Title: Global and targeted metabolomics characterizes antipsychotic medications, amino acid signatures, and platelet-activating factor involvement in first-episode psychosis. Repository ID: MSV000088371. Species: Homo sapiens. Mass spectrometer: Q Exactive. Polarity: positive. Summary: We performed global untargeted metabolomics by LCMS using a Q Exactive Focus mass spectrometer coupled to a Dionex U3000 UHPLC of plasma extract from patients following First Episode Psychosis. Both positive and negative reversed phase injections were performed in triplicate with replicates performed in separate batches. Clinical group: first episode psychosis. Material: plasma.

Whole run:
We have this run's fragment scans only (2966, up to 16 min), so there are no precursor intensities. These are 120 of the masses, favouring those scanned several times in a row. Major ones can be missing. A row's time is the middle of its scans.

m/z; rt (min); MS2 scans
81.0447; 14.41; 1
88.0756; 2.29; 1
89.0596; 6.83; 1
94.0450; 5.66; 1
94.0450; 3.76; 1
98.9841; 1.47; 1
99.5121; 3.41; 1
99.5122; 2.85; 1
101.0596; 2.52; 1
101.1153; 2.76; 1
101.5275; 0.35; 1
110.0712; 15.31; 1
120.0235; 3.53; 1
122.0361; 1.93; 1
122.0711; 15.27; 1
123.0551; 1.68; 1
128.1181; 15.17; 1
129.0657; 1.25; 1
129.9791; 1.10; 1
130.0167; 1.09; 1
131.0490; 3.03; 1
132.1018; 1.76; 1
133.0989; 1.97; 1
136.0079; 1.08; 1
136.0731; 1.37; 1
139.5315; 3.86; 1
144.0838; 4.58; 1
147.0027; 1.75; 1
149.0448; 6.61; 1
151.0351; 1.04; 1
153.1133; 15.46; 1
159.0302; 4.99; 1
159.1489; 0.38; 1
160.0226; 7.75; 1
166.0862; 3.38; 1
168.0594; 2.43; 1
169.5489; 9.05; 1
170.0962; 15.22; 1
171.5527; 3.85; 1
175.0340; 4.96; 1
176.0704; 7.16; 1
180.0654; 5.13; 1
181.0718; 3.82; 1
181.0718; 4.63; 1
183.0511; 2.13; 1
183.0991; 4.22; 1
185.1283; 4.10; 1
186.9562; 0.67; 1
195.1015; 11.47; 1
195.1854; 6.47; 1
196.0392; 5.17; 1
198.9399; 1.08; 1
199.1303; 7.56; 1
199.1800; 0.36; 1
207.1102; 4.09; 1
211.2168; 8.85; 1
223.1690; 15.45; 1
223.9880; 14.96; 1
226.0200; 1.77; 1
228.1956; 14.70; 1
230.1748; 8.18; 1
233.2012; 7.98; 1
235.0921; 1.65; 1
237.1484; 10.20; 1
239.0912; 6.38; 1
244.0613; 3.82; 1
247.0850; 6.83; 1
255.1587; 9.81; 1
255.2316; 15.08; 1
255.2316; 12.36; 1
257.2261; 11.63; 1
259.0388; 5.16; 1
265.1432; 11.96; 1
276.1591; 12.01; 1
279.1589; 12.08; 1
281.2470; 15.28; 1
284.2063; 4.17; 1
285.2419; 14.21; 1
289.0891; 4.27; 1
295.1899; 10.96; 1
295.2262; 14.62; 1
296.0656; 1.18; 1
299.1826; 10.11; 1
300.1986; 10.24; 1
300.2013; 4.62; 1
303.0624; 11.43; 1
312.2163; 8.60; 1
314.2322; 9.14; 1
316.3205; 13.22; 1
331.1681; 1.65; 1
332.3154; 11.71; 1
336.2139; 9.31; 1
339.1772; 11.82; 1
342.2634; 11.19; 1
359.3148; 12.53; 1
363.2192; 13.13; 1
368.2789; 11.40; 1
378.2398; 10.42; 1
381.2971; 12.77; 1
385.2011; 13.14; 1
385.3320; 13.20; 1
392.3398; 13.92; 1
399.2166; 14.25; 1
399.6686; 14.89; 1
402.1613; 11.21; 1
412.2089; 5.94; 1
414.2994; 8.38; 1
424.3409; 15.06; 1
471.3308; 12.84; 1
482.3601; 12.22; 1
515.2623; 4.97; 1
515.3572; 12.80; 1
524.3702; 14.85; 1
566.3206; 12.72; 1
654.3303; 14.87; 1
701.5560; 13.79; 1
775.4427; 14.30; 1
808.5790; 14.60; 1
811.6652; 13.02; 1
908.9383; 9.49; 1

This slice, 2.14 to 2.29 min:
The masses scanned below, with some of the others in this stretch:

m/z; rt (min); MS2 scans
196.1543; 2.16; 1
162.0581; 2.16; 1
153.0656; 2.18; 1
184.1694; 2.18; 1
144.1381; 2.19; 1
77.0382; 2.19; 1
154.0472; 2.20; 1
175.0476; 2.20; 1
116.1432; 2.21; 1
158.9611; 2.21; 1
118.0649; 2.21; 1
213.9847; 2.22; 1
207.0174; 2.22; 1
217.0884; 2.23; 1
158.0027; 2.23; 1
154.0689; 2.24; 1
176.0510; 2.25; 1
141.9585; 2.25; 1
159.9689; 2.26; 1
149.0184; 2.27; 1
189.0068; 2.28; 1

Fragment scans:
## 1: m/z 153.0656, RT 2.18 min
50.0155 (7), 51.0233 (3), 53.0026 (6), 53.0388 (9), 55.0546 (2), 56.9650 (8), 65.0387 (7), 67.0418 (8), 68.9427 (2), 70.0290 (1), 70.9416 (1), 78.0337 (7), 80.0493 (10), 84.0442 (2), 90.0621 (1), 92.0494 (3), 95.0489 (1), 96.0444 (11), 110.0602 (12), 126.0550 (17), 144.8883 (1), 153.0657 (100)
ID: N1-Methyl-2-pyridone-5-carboxamide, Cn1cc(C(N)=O)ccc1=O; C7H8N2O2, [M+H]+. No standard was run. Confidence 0.92. Likely class: Pyridines and derivatives.
Possible structures for C7H8N2O2 [M+H]+ (probability):
- N1-Methyl-2-pyridone-5-carboxamide, Cn1cc(C(N)=O)ccc1=O, p=92%
- other, p=8%
Assigned peaks:
- 153.0657 = C7H9N2O2+ (precursor)
- 126.0550 = C6H8NO2+ (loss of HCN)
- 110.0602 = C6H8NO+ (loss of HNCO)
- 96.0444 = C5H6NO+ (loss of C2H3NO)
- 95.0489 = C6H7O+ (loss of CH2N2O)
- 92.0494 = C6H6N+ (loss of CH3NO2)
- 84.0442 = C4H6NO+ (loss of C3H3NO)
- 80.0493 = C5H6N+ (loss of C2H3NO2)
- 78.0337 = C5H4N+ (loss of C2H5NO2)
- 70.0290 = C3H4NO+ (loss of C4H5NO)
- 65.0387 = C5H5+ (loss of C2H4N2O2)
- 55.0546 = C4H7+ (loss of C3H2N2O2)
- 53.0388 = C4H5+
- 53.0026 = C3HO+
- 51.0233 = C4H3+
- 50.0155 = C4H2+•

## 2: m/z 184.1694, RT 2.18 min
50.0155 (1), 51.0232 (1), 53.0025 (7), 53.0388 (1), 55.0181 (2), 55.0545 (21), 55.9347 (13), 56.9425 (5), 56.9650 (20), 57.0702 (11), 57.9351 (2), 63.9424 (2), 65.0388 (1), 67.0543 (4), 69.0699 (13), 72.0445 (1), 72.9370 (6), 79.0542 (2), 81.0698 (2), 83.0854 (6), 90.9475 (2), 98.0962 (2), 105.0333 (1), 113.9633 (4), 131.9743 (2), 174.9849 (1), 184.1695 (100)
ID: Likely formula C11H21NO ([M+H]+, ion C11H22NO+). Confidence 0.73.
Possible structures (probability):
- azacyclododecan-2-one, O=C1CCCCCCCCCCN1 as [M+H]+, p=12%
- 11-aminoundecanoicacid, NCCCCCCCCCCC(=O)O as [M+H-H2O]+, p=4%
- other, p=84%
Assigned peaks:
- 184.1695 = C11H22NO+ (precursor)
- 98.0962 = C6H12N+ (loss of C5H10O)
- 83.0854 = C6H11+
- 81.0698 = C6H9+
- 79.0542 = C6H7+
- 72.0445 = C3H6NO+
- 69.0699 = C5H9+
- 67.0543 = C5H7+
- 65.0388 = C5H5+
- 57.0702 = C4H9+
- 55.0545 = C4H7+
- 55.0181 = C3H3O+
- 53.0388 = C4H5+
- 53.0025 = C3HO+
- 51.0232 = C4H3+

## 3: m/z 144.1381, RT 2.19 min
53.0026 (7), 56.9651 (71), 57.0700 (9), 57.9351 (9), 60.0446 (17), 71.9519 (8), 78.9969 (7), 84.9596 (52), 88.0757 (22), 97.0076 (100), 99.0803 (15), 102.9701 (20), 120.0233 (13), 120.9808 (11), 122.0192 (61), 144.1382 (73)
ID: Ion formula probably C8H18NO+. This spectrum alone may not be enough to confirm it. Some main peaks are unassigned, so the spectrum may be mixed.

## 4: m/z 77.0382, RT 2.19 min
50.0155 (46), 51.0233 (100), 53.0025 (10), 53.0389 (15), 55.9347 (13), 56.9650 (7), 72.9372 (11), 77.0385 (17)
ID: Tentatively Phenol, Oc1ccccc1 (C6H6O, [M+H-H2O]+). Confidence 0.68.
Possible structures for C6H6O [M+H-H2O]+ (probability):
- Phenol, Oc1ccccc1, p=68%
- other, p=32%
Assigned peaks:
- 77.0385 = C6H5+ (precursor)
- 51.0233 = C4H3+ (loss of C2H2)
- 50.0155 = C4H2+•

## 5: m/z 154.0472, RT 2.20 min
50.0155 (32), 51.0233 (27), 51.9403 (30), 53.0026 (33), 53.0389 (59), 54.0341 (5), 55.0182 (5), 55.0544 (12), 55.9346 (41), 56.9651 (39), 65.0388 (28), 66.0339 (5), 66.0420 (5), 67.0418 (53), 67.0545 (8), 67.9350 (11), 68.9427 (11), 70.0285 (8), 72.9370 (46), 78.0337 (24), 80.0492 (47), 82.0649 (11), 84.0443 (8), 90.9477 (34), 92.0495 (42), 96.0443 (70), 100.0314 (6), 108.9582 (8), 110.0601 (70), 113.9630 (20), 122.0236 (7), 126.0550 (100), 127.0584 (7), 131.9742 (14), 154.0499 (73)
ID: Likely formula C7H7NO3 ([M+H]+, ion C7H8NO3+). Confidence 0.87.
Assigned peaks:
- 154.0499 = C7H8NO3+ (precursor)
- 126.0550 = C6H8NO2+ (loss of CO)
- 122.0236 = C6H4NO2+ (loss of CH4O)
- 110.0601 = C6H8NO+ (loss of CO2)
- 96.0443 = C5H6NO+ (loss of C2H2O2)
- 92.0495 = C6H6N+ (loss of CH2O3)
- 84.0443 = C4H6NO+ (loss of C3H2O2)
- 82.0649 = C5H8N+ (loss of C2O3)
- 80.0492 = C5H6N+ (loss of C2H2O3)
- 78.0337 = C5H4N+ (loss of C2H4O3)
- 70.0285 = C3H4NO+ (loss of C4H4O2)
- 67.0545 = C5H7+ (loss of C2HNO3)
- 66.0339 = C4H4N+ (loss of C3H4O3)
- 65.0388 = C5H5+ (loss of C2H3NO3)
- 55.0544 = C4H7+ (loss of C3HNO3)
- 55.0182 = C3H3O+ (loss of C4H5NO2)
- 54.0341 = C3H4N+
- 53.0389 = C4H5+
- 53.0026 = C3HO+
- 51.0233 = C4H3+
- 50.0155 = C4H2+•

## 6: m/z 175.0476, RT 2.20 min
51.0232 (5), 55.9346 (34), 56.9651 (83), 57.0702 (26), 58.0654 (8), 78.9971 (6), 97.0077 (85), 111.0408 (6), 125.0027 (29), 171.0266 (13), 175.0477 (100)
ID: Comes out with scan 1, and the two masses fit one molecule, C7H8N2O2, as [M+H]+ there and [M+Na]+ here. That would make the ion C7H8N2NaO2+.

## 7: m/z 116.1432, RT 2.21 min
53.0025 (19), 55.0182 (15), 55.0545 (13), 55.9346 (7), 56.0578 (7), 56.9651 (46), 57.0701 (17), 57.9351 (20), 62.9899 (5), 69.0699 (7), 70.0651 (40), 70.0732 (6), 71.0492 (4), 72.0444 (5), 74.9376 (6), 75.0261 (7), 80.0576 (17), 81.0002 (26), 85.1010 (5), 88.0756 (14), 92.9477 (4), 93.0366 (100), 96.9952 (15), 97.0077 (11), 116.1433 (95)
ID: Neutral losses: C3H9N to 57.0701. By mass alone: 57.0701 C4H9+.

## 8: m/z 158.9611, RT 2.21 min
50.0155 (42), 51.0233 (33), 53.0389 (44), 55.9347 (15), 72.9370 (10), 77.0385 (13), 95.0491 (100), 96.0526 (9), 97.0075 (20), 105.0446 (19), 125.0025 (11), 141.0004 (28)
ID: Likely iron adduct ion: FeC3H5NO3+. This scan alone may not settle the call. Confidence 0.95.

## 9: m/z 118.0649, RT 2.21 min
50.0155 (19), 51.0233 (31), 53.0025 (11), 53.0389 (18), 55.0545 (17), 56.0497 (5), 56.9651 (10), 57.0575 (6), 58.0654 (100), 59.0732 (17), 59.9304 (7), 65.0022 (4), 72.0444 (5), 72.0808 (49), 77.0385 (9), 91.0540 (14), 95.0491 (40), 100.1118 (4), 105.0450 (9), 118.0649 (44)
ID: Composition C8H8N+; not identified further.

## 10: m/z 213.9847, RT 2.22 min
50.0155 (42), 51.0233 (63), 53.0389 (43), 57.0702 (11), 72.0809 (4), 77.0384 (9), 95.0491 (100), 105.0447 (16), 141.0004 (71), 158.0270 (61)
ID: Not annotated.

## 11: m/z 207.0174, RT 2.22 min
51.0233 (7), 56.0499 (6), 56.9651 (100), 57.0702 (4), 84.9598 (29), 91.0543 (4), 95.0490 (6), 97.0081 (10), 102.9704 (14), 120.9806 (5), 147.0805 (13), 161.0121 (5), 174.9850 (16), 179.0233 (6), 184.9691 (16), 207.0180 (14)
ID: Likely calcium adduct ion: CaC5H11O6+. Confidence 0.69.

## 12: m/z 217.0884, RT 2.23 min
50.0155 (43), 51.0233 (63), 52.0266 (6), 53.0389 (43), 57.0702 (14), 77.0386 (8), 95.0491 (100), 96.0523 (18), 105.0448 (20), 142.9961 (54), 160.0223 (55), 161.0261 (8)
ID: By mass alone: 95.0491 C6H7O+, 57.0702 C4H9+, 53.0389 C4H5+, 51.0233 C4H3+.

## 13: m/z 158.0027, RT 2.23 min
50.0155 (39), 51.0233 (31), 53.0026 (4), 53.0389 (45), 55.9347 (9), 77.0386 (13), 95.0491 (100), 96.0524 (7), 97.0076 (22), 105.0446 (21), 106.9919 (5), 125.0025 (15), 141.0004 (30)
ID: By mass alone: 51.0233 C4H3+.

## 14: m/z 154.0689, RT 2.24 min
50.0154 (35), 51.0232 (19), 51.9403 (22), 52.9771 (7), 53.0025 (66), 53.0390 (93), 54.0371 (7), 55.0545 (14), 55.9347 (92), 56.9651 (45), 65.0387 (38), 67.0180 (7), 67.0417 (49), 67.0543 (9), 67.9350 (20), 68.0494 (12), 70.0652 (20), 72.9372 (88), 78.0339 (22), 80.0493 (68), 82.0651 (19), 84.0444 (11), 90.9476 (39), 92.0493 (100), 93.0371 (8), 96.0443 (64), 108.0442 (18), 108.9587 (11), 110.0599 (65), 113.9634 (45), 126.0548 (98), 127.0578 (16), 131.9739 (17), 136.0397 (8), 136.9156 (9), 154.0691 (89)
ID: [M+H]+ of C7H8N2O2, probably N1-Methyl-2-pyridone-5-carboxamide, Cn1cc(C(N)=O)ccc1=O. Confidence 0.84. Likely class: Pyridines and derivatives. What was isolated is the M+1 isotope of that ion.

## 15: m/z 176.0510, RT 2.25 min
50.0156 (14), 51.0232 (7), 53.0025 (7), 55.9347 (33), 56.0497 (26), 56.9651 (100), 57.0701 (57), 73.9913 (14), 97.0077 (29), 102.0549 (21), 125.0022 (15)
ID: By mass alone: 57.0701 C4H9+, 56.0497 C3H6N+, 51.0232 C4H3+.

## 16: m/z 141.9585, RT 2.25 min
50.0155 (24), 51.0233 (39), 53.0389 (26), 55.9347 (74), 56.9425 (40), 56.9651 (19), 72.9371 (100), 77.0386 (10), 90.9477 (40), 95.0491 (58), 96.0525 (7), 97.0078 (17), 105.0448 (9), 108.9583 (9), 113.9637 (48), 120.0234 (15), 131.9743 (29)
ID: Likely iron adduct ion: FeC3H4NO2+. Confidence 0.97.

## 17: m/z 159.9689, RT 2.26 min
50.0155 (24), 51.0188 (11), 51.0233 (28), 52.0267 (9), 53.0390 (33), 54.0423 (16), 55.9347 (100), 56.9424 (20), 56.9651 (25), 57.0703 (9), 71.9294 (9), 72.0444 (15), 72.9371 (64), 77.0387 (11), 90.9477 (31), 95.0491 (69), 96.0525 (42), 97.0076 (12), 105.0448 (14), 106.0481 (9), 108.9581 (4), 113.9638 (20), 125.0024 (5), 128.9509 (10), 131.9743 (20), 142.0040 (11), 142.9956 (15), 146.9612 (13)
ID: Likely iron adduct ion: FeC3H6NO3+. Confidence 0.97.

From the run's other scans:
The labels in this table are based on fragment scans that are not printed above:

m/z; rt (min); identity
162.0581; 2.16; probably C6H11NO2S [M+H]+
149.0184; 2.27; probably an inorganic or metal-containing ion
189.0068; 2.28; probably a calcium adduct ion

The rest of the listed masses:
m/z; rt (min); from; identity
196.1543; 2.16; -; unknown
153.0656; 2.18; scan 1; N1-Methyl-2-pyridone-5-carboxamide, C7H8N2O2 [M+H]+
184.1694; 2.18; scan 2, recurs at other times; probably C11H21NO [M+H]+ (perhaps background, or a peak's tail)
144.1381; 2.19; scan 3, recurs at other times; tentatively C8H18NO+ (the spectrum may be mixed) (perhaps background, or a peak's tail)
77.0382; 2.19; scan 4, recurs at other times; tentatively Phenol, C6H6O [M+H-H2O]+ (perhaps background, or a peak's tail)
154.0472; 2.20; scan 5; probably C7H7NO3 [M+H]+
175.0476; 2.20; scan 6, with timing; probably [M+Na]+ of the molecule that gives 153.0656 (N1-Methyl-2-pyridone-5-carboxamide)
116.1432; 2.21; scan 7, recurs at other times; unknown (perhaps background, or a peak's tail)
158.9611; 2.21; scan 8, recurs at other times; probably an iron adduct ion (perhaps background, or a peak's tail)
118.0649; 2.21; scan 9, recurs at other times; probably C8H8N+ (perhaps background, or a peak's tail)
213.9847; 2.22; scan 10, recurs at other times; unknown (perhaps background, or a peak's tail)
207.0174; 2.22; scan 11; probably a calcium adduct ion
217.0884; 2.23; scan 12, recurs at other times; unknown (perhaps background, or a peak's tail)
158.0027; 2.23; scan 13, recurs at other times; unknown (perhaps background, or a peak's tail)
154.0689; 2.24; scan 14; perhaps an isotope peak of C7H9N2O2+
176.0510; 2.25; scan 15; unknown
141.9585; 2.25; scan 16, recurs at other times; probably an iron adduct ion (perhaps background, or a peak's tail)
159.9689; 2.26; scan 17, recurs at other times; probably an iron adduct ion (perhaps background, or a peak's tail)

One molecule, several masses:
- At 2.18 min, 2 masses probably come from one molecule, N1-Methyl-2-pyridone-5-carboxamide (C7H8N2O2): 153.0656 [M+H]+ and 175.0476 [M+Na]+.